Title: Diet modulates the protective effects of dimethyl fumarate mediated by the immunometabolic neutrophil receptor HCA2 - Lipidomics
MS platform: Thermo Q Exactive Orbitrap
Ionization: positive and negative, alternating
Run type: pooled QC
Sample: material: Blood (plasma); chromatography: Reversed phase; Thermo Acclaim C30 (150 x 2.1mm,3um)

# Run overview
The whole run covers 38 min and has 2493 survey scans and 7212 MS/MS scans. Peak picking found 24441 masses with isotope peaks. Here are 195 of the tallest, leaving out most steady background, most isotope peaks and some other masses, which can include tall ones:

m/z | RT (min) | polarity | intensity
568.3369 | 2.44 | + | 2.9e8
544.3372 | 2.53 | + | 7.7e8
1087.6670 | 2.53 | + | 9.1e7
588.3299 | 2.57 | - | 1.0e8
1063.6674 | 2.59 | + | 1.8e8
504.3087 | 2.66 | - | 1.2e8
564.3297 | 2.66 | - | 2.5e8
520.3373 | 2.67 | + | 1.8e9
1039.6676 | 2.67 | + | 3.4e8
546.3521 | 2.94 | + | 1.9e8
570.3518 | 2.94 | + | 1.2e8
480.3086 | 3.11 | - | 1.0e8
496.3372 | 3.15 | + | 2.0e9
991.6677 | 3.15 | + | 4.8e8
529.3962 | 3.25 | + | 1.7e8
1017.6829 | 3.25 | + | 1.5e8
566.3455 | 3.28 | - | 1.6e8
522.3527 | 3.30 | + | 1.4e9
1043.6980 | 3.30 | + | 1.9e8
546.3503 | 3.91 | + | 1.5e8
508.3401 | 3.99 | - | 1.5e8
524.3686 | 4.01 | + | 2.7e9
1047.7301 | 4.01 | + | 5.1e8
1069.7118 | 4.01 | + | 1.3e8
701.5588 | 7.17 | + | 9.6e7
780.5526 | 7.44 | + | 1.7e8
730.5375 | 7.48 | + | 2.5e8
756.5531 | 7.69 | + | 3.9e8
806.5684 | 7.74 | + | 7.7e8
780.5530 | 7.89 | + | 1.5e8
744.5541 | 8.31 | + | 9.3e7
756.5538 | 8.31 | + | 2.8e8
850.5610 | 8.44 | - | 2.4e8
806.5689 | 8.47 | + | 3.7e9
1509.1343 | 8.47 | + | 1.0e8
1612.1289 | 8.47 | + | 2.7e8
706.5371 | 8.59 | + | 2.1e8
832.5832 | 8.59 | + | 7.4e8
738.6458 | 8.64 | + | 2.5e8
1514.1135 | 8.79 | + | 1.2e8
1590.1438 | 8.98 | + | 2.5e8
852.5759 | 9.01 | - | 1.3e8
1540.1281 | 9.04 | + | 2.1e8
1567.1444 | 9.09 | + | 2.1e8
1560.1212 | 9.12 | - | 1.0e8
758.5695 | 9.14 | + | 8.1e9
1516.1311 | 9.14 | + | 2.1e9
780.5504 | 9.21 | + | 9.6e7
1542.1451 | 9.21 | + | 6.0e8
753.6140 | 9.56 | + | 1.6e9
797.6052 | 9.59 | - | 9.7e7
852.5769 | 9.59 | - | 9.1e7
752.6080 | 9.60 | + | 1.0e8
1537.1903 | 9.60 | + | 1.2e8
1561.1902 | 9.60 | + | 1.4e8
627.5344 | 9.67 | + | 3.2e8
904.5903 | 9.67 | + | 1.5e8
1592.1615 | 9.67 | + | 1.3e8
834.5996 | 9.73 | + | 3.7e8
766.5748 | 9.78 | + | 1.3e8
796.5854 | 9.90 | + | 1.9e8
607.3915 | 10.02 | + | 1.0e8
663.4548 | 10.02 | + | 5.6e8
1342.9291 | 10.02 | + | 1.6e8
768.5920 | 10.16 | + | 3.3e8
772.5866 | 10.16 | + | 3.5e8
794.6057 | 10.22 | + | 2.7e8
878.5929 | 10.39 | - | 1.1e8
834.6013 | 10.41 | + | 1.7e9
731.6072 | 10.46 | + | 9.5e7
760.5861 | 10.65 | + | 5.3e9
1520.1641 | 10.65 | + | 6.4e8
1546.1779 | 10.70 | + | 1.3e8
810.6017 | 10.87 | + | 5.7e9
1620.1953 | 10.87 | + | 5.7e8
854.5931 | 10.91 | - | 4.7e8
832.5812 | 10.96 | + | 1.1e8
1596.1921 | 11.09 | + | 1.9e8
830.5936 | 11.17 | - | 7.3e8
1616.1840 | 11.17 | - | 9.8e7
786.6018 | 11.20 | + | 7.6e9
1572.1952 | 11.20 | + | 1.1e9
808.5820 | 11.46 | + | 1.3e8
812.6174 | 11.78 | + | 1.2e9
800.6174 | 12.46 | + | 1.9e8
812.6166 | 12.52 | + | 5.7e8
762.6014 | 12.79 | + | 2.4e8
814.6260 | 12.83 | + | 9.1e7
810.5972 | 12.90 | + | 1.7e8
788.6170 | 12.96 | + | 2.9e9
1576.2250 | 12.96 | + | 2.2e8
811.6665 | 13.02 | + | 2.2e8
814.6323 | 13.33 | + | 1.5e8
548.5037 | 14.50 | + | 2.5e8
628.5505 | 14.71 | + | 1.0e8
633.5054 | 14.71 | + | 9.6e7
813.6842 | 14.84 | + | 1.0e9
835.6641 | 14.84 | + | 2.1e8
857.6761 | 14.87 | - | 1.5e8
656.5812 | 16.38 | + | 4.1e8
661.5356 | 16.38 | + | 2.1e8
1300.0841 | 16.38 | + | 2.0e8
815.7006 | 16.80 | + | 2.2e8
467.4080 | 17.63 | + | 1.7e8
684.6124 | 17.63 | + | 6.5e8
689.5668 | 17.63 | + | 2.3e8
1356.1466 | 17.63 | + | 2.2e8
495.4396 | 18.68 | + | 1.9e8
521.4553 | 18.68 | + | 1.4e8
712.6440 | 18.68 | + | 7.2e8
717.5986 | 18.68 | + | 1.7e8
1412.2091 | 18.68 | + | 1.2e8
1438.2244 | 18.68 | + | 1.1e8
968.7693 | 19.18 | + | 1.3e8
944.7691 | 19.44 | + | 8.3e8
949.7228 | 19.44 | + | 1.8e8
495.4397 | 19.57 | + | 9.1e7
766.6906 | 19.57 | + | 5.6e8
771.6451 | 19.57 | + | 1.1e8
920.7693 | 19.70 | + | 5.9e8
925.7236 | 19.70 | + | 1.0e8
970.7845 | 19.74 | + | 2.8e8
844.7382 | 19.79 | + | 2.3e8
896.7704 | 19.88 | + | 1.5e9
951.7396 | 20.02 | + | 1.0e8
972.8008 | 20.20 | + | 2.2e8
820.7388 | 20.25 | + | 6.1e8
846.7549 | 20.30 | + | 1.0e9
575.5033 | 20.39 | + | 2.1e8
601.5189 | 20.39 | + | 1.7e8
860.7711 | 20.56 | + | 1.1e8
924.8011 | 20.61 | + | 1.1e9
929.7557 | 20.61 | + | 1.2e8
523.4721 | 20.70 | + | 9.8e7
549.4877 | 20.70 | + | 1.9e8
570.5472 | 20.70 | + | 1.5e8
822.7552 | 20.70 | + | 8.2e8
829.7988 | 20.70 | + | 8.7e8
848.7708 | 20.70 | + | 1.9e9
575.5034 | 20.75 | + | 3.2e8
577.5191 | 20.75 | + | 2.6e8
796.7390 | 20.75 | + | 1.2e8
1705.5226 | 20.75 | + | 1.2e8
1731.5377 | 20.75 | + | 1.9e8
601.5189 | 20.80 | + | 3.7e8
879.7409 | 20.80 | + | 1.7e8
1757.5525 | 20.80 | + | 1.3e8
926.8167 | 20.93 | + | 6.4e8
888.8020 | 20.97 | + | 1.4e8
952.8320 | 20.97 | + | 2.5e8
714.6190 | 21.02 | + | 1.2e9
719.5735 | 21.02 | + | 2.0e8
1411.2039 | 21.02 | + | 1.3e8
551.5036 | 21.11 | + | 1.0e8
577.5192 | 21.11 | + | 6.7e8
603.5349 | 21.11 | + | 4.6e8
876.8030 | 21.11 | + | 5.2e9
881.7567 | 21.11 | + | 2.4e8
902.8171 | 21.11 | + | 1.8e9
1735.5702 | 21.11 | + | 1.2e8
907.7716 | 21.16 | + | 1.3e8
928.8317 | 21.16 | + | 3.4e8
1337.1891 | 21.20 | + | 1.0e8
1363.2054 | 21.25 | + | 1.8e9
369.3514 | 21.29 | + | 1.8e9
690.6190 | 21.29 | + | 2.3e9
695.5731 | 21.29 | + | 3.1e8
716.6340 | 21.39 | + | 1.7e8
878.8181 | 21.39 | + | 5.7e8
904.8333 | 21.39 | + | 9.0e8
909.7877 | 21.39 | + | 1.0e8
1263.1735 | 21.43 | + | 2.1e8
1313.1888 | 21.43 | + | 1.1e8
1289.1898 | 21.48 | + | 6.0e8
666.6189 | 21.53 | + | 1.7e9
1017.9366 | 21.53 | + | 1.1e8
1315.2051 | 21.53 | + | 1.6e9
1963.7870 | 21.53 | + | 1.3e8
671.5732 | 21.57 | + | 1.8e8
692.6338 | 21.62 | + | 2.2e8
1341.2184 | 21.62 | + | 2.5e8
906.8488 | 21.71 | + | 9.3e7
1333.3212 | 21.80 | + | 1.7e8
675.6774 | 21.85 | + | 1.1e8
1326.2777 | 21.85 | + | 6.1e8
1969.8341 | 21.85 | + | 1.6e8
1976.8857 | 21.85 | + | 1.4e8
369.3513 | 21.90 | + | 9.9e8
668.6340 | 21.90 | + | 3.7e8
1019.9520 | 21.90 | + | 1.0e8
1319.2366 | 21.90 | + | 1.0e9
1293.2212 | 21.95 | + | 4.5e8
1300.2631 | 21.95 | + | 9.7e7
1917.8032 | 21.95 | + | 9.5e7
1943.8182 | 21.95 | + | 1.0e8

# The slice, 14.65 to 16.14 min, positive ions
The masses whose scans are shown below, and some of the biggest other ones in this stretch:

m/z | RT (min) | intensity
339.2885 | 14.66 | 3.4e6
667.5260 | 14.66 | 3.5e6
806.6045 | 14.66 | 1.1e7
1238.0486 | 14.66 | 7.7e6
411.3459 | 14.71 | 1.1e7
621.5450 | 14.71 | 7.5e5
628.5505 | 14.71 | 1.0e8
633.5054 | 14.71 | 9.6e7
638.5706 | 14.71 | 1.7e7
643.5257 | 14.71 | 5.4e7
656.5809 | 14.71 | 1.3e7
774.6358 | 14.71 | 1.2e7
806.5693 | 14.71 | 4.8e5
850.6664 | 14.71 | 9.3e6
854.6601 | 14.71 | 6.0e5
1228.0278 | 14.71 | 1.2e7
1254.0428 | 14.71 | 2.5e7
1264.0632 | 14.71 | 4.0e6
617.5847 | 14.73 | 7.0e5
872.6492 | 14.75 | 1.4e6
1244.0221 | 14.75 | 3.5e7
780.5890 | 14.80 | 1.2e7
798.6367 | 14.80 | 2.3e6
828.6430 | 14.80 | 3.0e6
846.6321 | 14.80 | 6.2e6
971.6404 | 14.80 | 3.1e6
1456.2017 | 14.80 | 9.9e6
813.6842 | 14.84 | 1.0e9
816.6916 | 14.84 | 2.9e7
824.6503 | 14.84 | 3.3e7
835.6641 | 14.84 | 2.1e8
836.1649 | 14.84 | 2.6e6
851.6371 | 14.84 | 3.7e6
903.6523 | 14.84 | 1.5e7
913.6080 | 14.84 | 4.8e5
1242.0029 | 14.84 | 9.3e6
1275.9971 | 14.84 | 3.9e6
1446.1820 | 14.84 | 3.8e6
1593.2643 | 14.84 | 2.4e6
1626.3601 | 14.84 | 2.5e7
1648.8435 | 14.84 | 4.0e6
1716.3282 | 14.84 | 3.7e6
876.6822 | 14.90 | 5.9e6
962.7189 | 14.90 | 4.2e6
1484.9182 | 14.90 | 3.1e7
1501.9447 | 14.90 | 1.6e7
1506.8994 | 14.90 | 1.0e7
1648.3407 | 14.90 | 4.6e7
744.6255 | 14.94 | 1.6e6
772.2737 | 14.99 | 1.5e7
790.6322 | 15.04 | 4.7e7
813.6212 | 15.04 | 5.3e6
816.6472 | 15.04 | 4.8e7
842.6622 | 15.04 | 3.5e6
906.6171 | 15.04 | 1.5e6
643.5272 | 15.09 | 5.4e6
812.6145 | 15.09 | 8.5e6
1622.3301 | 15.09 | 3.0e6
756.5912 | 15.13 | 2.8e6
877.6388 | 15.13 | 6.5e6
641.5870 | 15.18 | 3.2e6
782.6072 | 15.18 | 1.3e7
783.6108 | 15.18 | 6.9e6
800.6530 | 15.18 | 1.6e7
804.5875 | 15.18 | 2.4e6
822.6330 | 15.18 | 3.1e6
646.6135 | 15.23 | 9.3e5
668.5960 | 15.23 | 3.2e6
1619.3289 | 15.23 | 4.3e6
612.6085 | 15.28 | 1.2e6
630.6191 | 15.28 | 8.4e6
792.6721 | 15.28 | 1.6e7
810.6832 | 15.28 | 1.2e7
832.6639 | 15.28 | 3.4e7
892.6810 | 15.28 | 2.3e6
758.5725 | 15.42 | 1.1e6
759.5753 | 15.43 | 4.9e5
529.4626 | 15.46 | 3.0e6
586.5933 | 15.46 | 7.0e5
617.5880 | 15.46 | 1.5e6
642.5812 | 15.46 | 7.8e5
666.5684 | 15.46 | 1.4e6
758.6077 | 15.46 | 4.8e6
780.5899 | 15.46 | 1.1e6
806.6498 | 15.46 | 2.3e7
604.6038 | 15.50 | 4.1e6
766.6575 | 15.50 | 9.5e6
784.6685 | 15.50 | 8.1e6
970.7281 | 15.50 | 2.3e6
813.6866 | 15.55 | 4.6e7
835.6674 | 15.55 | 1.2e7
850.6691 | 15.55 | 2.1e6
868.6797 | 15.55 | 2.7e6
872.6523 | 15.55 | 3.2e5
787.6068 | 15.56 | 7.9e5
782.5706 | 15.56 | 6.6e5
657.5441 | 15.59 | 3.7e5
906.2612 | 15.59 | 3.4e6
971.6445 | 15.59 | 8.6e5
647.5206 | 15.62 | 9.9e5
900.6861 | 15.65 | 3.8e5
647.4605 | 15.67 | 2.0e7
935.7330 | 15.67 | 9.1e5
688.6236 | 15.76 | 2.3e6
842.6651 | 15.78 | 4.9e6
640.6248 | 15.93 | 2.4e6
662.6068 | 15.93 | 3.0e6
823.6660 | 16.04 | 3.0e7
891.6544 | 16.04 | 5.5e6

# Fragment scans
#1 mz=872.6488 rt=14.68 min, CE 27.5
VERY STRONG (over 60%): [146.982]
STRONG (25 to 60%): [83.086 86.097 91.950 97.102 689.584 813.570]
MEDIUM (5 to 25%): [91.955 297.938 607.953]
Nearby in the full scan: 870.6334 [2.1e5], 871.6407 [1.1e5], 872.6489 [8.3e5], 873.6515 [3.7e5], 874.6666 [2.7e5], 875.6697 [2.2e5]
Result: Likely formula C50H92NO7P ([M+Na]+, ion C50H92NNaO7P+).

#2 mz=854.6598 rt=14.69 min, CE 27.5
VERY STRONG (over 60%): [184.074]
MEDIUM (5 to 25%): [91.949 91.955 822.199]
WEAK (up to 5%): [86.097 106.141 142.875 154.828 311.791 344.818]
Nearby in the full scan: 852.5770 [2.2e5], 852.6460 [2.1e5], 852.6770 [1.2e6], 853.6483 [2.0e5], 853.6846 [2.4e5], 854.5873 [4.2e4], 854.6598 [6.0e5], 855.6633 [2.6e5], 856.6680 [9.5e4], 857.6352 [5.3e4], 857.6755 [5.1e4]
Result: Best ion formula, uncertain: C49H93NO8P+. A better scan would help confirm this.

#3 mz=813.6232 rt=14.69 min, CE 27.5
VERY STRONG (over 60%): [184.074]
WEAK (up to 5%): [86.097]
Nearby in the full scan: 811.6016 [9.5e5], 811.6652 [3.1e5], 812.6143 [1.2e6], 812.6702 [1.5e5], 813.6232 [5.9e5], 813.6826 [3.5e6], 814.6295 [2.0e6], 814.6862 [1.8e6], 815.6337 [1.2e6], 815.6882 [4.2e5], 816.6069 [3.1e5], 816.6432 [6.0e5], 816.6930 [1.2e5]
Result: Probably PC 38:3, C46H86NO8P, as [M+H]+. What was isolated is the M+1 isotope of that ion. The spectrum may be mixed.

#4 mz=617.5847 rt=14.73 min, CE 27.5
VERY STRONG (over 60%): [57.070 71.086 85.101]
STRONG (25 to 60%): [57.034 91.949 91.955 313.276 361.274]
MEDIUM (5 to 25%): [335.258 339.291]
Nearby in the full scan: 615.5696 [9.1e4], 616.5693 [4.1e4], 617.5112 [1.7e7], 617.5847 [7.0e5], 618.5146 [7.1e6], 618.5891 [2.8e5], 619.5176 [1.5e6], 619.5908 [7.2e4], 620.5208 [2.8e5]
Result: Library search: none. Tentative formulas, best first: C36H77N2O5+ 0.13. By mass alone: 85.101 C6H13+, 71.086 C5H11+, 57.070 C4H9+, 57.034 C3H5O+. The spectrum may be mixed.

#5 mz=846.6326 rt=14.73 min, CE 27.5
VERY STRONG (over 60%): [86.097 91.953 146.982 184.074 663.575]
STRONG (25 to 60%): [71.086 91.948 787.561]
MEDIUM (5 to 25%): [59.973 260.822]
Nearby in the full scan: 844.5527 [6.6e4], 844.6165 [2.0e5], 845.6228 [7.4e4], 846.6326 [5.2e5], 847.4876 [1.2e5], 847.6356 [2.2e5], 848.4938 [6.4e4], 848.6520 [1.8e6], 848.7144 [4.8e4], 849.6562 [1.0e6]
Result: Best ion formula, uncertain: C48H90NNaO7P+. Likely class: Glycerophospholipids. A better scan would help confirm this.

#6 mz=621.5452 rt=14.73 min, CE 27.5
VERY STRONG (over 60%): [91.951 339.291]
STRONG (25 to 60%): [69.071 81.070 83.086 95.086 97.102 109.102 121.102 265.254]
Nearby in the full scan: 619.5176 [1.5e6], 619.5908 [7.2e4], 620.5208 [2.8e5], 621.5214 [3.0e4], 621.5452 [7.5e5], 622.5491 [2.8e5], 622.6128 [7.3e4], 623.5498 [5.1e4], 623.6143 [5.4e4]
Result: Likely formula C39H72O5 ([M+H]+, ion C39H73O5+). Likely class: Glycerolipids.

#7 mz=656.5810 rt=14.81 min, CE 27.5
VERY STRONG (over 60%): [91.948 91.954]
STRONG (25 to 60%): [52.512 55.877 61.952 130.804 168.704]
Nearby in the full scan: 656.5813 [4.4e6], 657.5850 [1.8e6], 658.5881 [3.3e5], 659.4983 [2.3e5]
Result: Best ion formula, uncertain: C39H78NO6+. Another ion of the same compound would help confirm this. Much of the strong signal is not assigned to this ion.

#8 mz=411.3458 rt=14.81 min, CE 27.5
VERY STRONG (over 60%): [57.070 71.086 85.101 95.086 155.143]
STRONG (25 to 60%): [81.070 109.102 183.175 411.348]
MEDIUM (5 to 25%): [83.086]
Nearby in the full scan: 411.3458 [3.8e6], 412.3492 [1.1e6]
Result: Best ion formula, uncertain: C25H47O4+.

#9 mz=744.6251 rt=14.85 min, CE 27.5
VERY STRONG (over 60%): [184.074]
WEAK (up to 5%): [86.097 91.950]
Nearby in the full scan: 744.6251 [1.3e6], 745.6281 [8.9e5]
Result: A weak lead: PC O-35:0, C43H88NO7P, [M+H-H2O]+.

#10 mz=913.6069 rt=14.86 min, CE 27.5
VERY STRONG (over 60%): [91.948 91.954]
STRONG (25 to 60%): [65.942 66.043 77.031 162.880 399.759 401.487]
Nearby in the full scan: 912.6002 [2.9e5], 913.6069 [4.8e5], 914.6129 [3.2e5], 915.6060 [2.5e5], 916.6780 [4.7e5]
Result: Best ion formula, uncertain: C52H91KO8P+. Another ion of the same compound would help confirm this. Much of the strong signal is not assigned to this ion.

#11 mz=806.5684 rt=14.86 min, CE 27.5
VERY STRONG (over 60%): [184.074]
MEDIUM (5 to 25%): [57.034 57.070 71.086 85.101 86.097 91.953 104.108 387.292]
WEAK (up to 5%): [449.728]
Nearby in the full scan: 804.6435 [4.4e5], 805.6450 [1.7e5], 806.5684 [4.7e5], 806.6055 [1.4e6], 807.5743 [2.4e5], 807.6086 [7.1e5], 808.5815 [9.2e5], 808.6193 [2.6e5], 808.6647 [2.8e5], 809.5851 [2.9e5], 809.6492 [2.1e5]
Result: Likely formula C46H80NO8P ([M+H]+, ion C46H81NO8P+). Likely class: Glycerophospholipids. The spectrum may be mixed.

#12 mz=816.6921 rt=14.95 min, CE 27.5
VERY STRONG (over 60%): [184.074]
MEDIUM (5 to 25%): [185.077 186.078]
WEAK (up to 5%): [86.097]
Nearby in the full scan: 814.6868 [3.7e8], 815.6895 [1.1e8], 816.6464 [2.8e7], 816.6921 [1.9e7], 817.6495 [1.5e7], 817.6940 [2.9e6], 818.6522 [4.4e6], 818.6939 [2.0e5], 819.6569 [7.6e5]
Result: Best ion formula, uncertain: C46H95N3O6P+. Another ion of the same compound would help confirm this. The spectrum may be mixed.

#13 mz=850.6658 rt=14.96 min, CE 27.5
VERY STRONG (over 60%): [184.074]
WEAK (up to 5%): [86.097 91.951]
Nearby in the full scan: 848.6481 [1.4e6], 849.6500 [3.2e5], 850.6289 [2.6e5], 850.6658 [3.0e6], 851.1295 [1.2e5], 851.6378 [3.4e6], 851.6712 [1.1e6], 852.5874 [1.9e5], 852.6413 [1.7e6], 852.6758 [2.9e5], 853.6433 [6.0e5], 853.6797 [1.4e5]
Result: This mass peaks at the same time as that of scan 1, and the two masses fit one molecule, C50H92NO7P, as [M+Na]+ there and [M+H]+ here. Assigned product ions: 184.074 C5H15NO4P+, 86.097 C5H12N+. Probably PC O-42:5, C50H92NO7P, as [M+H]+.

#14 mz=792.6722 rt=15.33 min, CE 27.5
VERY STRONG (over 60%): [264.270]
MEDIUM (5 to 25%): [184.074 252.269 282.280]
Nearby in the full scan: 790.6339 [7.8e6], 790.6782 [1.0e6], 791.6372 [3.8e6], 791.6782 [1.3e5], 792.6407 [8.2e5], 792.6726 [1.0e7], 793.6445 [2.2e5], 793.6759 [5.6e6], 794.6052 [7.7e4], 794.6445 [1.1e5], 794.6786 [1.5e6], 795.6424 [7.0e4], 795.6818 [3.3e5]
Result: Probably HexCer 42:2;O2, C48H91NO8, as [M+H-H2O]+.

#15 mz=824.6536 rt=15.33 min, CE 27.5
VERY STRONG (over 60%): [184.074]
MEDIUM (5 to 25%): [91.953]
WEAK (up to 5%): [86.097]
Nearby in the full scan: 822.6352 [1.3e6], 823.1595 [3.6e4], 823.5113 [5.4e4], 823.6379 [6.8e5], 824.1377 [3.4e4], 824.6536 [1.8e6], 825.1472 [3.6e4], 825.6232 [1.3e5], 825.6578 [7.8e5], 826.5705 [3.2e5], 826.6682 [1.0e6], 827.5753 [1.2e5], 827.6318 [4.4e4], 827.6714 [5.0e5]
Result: Lipid PC O-40:4 (C48H90NO7P, [M+H]+); chains and positions are not fixed.

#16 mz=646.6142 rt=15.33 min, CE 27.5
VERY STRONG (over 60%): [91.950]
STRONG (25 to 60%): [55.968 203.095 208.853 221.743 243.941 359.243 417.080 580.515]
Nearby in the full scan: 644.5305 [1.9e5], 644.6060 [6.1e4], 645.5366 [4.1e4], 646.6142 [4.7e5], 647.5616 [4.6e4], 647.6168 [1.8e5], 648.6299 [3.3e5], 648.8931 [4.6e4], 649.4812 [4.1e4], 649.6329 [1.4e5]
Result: Reads as inorganic or metal-containing ion.

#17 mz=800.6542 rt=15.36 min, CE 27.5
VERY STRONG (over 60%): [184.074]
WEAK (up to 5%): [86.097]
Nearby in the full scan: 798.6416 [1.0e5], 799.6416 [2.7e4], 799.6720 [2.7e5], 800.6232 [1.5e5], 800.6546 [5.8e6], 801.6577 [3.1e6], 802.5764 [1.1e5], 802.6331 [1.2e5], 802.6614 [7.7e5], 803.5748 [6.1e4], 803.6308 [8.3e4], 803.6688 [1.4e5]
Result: Probably PC O-38:2, C46H90NO7P, as [M+H]+.

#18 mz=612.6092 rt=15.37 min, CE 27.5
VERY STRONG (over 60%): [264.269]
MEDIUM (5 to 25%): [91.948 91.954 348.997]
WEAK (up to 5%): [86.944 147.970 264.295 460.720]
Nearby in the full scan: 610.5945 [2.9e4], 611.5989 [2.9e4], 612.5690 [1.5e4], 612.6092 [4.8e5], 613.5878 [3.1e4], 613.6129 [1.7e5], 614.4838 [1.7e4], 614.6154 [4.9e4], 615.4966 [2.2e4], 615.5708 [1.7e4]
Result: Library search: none. Tentative formulas, best first: C42H78NO+ 0.09.

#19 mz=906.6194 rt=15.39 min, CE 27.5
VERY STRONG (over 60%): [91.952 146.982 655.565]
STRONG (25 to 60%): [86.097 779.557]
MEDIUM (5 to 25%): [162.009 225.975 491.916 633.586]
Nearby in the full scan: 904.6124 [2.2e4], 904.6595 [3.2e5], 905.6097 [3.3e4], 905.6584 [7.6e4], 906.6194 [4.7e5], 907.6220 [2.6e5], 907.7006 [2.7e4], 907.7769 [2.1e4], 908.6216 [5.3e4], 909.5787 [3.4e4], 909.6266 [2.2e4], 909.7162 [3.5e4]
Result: Reads as siloxane background ion. A better scan would help confirm this.

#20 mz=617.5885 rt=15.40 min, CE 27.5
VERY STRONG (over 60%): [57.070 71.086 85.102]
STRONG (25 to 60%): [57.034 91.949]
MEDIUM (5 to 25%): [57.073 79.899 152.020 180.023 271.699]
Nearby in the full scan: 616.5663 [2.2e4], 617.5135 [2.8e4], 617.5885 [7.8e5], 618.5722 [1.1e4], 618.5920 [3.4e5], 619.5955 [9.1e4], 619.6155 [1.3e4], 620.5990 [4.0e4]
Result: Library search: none. Tentative formulas, best first: C41H77O3+ 0.40. By mass alone: 85.102 C6H13+, 71.086 C5H11+, 57.070 C4H9+, 57.034 C3H5O+.

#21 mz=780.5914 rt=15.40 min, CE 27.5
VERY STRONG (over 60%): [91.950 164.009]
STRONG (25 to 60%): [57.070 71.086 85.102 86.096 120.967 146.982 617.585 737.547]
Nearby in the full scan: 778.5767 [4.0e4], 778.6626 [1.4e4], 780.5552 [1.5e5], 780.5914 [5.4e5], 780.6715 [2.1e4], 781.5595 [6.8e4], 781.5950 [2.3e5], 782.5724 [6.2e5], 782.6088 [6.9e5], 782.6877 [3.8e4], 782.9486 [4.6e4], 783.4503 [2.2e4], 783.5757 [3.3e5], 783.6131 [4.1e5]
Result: Likely formula C43H84NO7P ([M+Na]+, ion C43H84NNaO7P+). Likely class: Glycerophospholipids.

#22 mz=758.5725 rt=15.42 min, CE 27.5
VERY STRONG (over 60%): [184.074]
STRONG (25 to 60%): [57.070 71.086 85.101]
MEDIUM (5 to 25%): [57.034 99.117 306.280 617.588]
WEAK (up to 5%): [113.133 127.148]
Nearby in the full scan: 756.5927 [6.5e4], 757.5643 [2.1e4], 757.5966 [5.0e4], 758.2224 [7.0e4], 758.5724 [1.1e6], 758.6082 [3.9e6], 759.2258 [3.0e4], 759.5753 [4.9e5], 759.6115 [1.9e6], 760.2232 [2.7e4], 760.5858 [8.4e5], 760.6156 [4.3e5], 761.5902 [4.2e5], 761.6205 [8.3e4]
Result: Best ion formula, uncertain: C42H81NO8P+. The spectrum may be mixed.

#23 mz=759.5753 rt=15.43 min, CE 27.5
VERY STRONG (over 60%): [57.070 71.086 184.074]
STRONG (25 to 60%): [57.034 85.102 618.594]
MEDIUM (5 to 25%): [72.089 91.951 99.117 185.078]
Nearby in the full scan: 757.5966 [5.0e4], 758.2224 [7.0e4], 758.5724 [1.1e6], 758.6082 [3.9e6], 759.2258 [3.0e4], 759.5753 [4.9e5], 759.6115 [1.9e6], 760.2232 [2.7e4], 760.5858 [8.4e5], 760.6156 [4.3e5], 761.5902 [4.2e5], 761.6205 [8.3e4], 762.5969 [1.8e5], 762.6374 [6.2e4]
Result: Probably PC 34:2, C42H80NO8P, as [M+H]+. What was isolated is the M+1 isotope of that ion. The spectrum may be mixed.

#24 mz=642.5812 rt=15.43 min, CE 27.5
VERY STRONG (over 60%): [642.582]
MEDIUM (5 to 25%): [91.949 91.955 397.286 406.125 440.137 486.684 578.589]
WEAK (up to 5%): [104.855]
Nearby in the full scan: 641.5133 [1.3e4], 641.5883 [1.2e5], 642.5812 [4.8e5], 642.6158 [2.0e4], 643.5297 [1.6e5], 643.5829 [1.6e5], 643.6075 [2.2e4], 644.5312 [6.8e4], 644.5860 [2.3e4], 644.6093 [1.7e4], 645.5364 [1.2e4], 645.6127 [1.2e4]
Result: Reads as inorganic or metal-containing ion.

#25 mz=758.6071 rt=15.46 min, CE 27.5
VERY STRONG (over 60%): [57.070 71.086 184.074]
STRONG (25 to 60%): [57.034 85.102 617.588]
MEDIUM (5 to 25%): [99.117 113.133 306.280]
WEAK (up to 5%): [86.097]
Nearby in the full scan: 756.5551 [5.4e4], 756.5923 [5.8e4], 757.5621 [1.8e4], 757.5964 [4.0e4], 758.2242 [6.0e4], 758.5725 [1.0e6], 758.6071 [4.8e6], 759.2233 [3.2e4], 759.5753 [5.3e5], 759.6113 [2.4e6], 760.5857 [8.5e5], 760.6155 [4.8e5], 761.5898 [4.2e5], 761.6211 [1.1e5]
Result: Appears at about the same time as scan 21, and the two masses fit one molecule, C43H84NO7P, as [M+Na]+ there and [M+H]+ here. That would make the ion C43H85NO7P+.

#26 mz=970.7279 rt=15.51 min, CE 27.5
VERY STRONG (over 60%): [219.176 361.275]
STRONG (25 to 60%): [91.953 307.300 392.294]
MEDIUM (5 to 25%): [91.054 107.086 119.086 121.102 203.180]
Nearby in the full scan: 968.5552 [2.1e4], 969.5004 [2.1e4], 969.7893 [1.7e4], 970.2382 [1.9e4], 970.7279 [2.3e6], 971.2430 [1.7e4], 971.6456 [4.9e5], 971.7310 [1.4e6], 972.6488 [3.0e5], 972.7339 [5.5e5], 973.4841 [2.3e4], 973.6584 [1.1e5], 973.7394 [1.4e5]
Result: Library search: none. No formula scored well. By mass alone: 121.102 C9H13+, 119.086 C9H11+, 107.086 C8H11+, 91.054 C7H7+.

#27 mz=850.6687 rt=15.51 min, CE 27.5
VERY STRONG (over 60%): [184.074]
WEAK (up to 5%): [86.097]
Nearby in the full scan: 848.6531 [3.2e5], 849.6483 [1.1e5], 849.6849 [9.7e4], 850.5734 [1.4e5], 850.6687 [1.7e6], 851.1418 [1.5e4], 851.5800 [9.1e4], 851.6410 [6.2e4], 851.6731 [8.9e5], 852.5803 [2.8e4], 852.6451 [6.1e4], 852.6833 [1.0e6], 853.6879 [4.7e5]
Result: [M+H]+ of PC O-42:5, C50H92NO7P (rule-based lipid annotation).

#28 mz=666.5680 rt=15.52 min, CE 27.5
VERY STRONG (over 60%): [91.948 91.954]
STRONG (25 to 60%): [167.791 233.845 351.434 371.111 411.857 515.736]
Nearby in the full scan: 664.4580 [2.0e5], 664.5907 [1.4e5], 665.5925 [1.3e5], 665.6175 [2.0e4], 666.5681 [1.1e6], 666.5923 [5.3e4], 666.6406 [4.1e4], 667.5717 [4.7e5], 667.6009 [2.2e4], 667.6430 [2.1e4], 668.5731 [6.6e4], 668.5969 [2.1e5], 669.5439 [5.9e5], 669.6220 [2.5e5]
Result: Reads as inorganic or metal-containing ion.

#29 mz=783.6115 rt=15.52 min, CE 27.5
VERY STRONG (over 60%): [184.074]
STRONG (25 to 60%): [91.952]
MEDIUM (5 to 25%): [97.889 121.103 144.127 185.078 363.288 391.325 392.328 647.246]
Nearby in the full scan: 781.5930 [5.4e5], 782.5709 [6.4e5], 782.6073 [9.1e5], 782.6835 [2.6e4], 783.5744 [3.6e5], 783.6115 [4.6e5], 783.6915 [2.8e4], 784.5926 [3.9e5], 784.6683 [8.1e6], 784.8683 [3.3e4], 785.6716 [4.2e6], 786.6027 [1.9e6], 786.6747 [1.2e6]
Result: Best ion formula, uncertain: C45H85NO7P+. What was isolated is the M+1 isotope of that ion.

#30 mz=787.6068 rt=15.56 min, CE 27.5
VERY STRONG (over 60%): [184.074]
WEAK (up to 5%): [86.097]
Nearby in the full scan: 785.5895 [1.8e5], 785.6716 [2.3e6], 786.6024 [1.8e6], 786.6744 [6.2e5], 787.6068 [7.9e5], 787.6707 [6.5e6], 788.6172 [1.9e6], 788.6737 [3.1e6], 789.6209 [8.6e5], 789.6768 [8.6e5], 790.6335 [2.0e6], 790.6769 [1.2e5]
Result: Ion formula C44H85NO8P+; adduct and structure open. Likely class: Glycerophospholipids. What was isolated is the M+1 isotope of that ion. The spectrum may be mixed.

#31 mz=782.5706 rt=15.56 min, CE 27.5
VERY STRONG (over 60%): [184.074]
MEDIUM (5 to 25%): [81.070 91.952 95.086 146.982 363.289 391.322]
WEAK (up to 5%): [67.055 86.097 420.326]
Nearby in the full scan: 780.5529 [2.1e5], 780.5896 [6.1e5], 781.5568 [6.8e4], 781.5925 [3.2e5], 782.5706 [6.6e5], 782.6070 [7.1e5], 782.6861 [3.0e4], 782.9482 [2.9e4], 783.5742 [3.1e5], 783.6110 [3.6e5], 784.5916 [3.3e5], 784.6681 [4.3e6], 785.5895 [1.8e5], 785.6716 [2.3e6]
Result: Likely formula C44H80NO8P ([M+H]+, ion C44H81NO8P+). The spectrum may be mixed.

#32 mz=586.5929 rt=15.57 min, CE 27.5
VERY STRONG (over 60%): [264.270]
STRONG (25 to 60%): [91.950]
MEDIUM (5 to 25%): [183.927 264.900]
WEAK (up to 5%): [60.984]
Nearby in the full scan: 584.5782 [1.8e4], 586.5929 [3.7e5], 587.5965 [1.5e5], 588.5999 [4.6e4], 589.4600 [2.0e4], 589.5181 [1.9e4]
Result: A weak lead: Cer 40:1;O2, C40H79NO3, [M+H-2H2O]+. Another ion of the same compound would help confirm this.

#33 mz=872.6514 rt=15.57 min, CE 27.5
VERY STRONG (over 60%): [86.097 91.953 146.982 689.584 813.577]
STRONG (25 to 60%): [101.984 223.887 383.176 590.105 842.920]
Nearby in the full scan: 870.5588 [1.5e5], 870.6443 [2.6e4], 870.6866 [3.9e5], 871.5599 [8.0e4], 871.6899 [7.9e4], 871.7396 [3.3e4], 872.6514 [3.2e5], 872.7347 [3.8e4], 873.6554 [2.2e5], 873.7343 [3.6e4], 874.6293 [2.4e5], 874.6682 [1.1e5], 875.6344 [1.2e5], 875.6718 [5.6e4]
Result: Elutes with scan 27, and the two masses fit one molecule, C50H92NO7P, as [M+H]+ there and [M+Na]+ here. That would make the ion C50H92NNaO7P+.

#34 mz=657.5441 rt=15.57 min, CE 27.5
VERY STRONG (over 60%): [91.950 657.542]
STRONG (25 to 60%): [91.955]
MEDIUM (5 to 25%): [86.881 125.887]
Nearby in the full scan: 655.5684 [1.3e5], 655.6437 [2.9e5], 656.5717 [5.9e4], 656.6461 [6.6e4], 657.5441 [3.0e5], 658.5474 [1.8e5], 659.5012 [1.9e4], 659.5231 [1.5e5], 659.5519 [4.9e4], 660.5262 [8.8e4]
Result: Reads as inorganic or metal-containing ion.

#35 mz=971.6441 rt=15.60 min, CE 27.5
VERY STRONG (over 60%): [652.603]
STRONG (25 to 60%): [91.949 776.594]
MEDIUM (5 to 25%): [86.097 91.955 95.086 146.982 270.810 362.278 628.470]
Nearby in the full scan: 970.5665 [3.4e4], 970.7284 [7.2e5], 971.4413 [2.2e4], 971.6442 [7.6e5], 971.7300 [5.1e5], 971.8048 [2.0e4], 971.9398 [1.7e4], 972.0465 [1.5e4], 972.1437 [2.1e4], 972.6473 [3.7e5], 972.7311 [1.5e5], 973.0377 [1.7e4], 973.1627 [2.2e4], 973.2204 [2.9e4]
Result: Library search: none. No formula scored well. By mass alone: 95.086 C7H11+, 86.097 C5H12N+.

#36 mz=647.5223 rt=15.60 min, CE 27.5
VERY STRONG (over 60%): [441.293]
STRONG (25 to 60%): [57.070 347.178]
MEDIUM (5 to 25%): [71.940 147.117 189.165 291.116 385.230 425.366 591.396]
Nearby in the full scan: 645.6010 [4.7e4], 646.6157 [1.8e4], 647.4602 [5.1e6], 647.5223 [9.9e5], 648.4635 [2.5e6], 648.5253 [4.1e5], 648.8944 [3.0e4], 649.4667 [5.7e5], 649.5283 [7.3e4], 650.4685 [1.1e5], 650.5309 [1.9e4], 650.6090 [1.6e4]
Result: Ion formula C38H72NaO6+; adduct and structure open. Another ion of the same compound would help confirm this. The spectrum may be mixed.

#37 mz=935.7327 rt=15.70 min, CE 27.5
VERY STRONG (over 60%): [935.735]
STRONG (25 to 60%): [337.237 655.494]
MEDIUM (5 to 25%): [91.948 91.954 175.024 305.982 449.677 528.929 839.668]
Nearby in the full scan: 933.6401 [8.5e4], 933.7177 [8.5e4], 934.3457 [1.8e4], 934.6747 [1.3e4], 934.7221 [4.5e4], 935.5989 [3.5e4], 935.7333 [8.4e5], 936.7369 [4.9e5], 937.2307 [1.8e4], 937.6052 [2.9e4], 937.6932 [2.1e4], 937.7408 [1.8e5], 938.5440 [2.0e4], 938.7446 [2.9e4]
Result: Best ion formula, uncertain: C57H100NaO8+.

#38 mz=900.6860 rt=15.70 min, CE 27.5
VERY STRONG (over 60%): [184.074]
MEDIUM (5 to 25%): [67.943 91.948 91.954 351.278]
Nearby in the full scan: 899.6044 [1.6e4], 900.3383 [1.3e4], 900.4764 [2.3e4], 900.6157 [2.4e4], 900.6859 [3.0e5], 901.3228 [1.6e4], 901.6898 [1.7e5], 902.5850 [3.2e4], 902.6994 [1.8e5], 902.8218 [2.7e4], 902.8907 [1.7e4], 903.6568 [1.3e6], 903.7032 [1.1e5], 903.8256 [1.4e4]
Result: Likely formula C54H94NO7P ([M+H]+, ion C54H95NO7P+).

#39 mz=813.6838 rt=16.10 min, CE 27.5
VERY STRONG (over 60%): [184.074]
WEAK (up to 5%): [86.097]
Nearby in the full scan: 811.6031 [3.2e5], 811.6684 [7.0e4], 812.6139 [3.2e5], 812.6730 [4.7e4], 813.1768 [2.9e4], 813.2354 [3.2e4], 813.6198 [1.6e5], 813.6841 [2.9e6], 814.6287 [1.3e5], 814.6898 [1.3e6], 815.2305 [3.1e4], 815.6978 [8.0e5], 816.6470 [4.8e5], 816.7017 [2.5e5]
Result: Probably SM 42:2;O2, C47H93N2O6P, as [M+H]+.

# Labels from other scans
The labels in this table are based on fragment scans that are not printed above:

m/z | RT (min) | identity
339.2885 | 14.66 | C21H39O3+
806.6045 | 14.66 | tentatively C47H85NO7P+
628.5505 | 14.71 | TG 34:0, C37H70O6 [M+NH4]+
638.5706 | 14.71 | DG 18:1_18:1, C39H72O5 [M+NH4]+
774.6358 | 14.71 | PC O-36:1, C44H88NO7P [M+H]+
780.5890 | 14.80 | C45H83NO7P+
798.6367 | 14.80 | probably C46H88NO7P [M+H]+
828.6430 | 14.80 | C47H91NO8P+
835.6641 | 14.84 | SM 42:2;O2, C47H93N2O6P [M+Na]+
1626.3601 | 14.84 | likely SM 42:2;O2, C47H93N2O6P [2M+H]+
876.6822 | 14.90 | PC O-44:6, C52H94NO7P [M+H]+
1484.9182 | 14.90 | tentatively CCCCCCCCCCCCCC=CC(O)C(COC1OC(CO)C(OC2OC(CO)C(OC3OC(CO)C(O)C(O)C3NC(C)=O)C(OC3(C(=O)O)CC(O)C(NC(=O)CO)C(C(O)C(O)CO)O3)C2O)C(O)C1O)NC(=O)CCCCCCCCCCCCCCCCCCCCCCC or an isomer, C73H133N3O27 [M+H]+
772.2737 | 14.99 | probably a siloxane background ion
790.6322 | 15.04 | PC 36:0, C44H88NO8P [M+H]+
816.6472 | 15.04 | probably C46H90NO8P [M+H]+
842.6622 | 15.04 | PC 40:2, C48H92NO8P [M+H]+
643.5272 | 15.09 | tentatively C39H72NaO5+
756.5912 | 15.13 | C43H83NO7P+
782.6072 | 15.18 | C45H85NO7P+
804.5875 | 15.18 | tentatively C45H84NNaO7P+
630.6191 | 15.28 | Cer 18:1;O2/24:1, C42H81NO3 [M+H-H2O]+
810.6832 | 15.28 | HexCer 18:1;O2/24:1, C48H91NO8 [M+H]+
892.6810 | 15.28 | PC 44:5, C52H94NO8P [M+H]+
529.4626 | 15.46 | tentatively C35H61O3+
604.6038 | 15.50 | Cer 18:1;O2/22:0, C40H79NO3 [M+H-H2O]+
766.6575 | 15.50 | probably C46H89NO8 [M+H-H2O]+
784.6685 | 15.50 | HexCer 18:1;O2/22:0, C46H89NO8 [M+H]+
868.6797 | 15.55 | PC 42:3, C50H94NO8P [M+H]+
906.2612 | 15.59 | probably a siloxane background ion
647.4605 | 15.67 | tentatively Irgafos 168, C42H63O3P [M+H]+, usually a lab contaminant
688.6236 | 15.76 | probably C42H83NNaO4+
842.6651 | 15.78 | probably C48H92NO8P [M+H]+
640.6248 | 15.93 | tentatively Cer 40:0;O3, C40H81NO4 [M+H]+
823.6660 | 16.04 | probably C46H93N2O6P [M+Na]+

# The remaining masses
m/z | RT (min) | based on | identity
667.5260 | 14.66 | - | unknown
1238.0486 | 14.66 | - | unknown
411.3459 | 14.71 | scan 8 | tentatively C25H47O4+
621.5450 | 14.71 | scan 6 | probably C39H72O5 [M+H]+
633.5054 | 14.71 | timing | probably [M+Na]+ of the molecule that gives 628.5505 (TG 34:0)
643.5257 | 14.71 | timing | probably [M+Na]+ of the molecule that gives 638.5706 (DG 18:1_18:1)
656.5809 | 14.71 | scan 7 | tentatively C39H78NO6+ (the spectrum may be mixed)
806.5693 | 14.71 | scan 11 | probably C46H80NO8P [M+H]+ (the spectrum may be mixed)
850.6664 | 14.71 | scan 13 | likely PC O-42:5, C50H92NO7P [M+H]+
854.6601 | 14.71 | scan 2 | tentatively C49H93NO8P+
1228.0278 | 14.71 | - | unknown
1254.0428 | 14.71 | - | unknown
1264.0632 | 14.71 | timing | probably [2M+Na]+ of the molecule that gives 638.5706 (DG 18:1_18:1)
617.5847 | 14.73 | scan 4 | unknown
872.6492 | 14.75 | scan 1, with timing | probably [M+Na]+ of the molecule that gives 850.6664 (likely PC O-42:5)
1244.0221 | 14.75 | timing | probably [2M+Na]+ of the molecule that gives 628.5505 (TG 34:0)
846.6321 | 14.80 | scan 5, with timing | probably [M+Na]+ of the molecule that gives 824.6503 (PC O-40:4)
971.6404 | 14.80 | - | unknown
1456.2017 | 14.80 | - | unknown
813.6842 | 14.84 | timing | probably [M+H]+ of the molecule that gives 835.6641 (SM 42:2;O2)
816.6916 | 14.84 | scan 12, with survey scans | probably an isotope peak of 813.6842, and not the ion that its scan alone suggests
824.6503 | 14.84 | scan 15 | PC O-40:4, C48H90NO7P [M+H]+
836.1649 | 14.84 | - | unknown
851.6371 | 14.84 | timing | probably [M+K]+ of the molecule that gives 835.6641 (SM 42:2;O2)
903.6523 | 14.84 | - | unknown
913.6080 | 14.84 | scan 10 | tentatively C52H91KO8P+ (the spectrum may be mixed)
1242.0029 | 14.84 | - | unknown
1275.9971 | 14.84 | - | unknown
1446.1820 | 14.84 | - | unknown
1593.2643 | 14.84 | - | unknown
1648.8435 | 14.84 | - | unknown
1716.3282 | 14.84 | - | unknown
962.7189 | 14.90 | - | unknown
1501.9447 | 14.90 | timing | probably [M+NH4]+ of the molecule that gives 1484.9182 (C73H133N3O27)
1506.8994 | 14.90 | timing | probably [M+Na]+ of the molecule that gives 1484.9182 (C73H133N3O27)
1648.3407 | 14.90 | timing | probably [2M+Na]+ of the molecule that gives 835.6641 (SM 42:2;O2)
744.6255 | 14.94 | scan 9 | tentatively PC O-35:0, C43H88NO7P [M+H-H2O]+
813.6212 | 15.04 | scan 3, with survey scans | probably an isotope peak of 812.6145
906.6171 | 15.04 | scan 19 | probably a siloxane background ion
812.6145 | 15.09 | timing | probably [M+Na]+ of the molecule that gives 790.6322 (PC 36:0)
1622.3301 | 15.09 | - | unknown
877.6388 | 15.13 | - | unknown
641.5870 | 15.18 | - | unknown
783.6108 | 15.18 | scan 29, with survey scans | probably an isotope peak of 782.6072
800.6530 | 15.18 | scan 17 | likely PC O-38:2, C46H90NO7P [M+H]+
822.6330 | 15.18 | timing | probably [M+Na]+ of the molecule that gives 800.6530 (likely PC O-38:2)
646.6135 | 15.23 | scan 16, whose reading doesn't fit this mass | unknown
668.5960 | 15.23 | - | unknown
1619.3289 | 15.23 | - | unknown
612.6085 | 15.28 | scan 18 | unknown
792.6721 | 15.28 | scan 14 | likely HexCer 42:2;O2, C48H91NO8 [M+H-H2O]+
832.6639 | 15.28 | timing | probably [M+Na]+ of the molecule that gives 810.6832 (HexCer 18:1;O2/24:1)
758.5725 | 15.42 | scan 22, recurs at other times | tentatively C42H81NO8P+ (the spectrum may be mixed) (perhaps background, or a peak's tail)
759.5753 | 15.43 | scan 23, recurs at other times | perhaps an isotope peak of C42H81NO8P+ (perhaps background, or a peak's tail)
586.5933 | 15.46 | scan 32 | tentatively Cer 40:1;O2, C40H79NO3 [M+H-2H2O]+
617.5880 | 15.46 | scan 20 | unknown
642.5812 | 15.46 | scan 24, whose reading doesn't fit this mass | unknown
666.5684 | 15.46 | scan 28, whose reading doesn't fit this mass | unknown
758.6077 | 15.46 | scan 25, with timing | probably [M+H]+ of the molecule that gives 780.5899 (C43H84NO7P)
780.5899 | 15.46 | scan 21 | probably C43H84NO7P [M+Na]+
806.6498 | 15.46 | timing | probably [M+Na]+ of the molecule that gives 784.6685 (HexCer 18:1;O2/22:0)
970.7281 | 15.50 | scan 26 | unknown
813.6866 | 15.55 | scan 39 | likely SM 42:2;O2, C47H93N2O6P [M+H]+
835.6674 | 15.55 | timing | probably [M+Na]+ of the molecule that gives 813.6866 (likely SM 42:2;O2)
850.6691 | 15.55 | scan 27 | PC O-42:5, C50H92NO7P [M+H]+
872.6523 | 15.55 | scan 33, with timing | probably [M+Na]+ of the molecule that gives 850.6691 (PC O-42:5)
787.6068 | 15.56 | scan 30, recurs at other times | perhaps an isotope peak of C44H85NO8P+ (perhaps background, or a peak's tail)
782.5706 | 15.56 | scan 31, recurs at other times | probably C44H80NO8P [M+H]+ (the spectrum may be mixed) (perhaps background, or a peak's tail)
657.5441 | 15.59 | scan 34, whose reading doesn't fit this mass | unknown
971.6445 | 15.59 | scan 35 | unknown
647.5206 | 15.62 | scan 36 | probably C38H72NaO6+ (the spectrum may be mixed)
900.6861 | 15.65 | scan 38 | probably C54H94NO7P [M+H]+
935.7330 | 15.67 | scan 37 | tentatively C57H100NaO8+
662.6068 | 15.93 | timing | probably [M+Na]+ of the molecule that gives 640.6248 (tentatively Cer 40:0;O3)
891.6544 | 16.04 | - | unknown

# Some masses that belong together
- At 14.71 min, 2 masses probably come from one molecule, likely PC O-42:5 (C50H92NO7P): 850.6664 [M+H]+ and 872.6492 [M+Na]+.
- At 14.71 min, 3 masses probably come from one molecule, TG 34:0 (C37H70O6): 628.5505 [M+NH4]+, 633.5054 [M+Na]+ and 1244.0221 [2M+Na]+.
- At 14.71 min, 3 masses probably come from one molecule, DG 18:1_18:1 (C39H72O5): 638.5706 [M+NH4]+, 643.5257 [M+Na]+ and 1264.0632 [2M+Na]+.
- At 14.84 min, 2 masses probably come from one molecule, PC O-40:4 (C48H90NO7P): 824.6503 [M+H]+ and 846.6321 [M+Na]+.
- At 14.84 min, 4 masses probably come from one molecule, SM 42:2;O2 (C47H93N2O6P): 835.6641 [M+Na]+, 813.6842 [M+H]+, 851.6371 [M+K]+ and 1648.3407 [2M+Na]+.
- At 14.90 min, 3 masses probably come from one molecule, tentatively CCCCCCCCCCCCCC=CC(O)C(COC1OC(CO)C(OC2OC(CO)C(OC3OC(CO)C(O)C(O)C3NC(C)=O)C(OC3(C(=O)O)CC(O)C(NC(=O)CO)C(C(O)C(O)CO)O3)C2O)C(O)C1O)NC(=O)CCCCCCCCCCCCCCCCCCCCCCC or an isomer (C73H133N3O27): 1484.9182 [M+H]+, 1506.8994 [M+Na]+ and 1501.9447 [M+NH4]+.
- At 15.04 min, 2 masses probably come from one molecule, PC 36:0 (C44H88NO8P): 790.6322 [M+H]+ and 812.6145 [M+Na]+.
- At 15.18 min, 2 masses probably come from one molecule, likely PC O-38:2 (C46H90NO7P): 800.6530 [M+H]+ and 822.6330 [M+Na]+.
- At 15.28 min, 2 masses probably come from one molecule, HexCer 18:1;O2/24:1 (C48H91NO8): 810.6832 [M+H]+ and 832.6639 [M+Na]+.
- At 15.46 min, 2 masses probably come from one molecule, C43H84NO7P: 780.5899 [M+Na]+ and 758.6077 [M+H]+.
- At 15.50 min, 2 masses probably come from one molecule, HexCer 18:1;O2/22:0 (C46H89NO8): 784.6685 [M+H]+ and 806.6498 [M+Na]+.
- At 15.55 min, 2 masses probably come from one molecule, likely SM 42:2;O2 (C47H93N2O6P): 813.6866 [M+H]+ and 835.6674 [M+Na]+.
- At 15.55 min, 2 masses probably come from one molecule, PC O-42:5 (C50H92NO7P): 850.6691 [M+H]+ and 872.6523 [M+Na]+.
- At 15.93 min, 2 masses probably come from one molecule, tentatively Cer 40:0;O3 (C40H81NO4): 640.6248 [M+H]+ and 662.6068 [M+Na]+.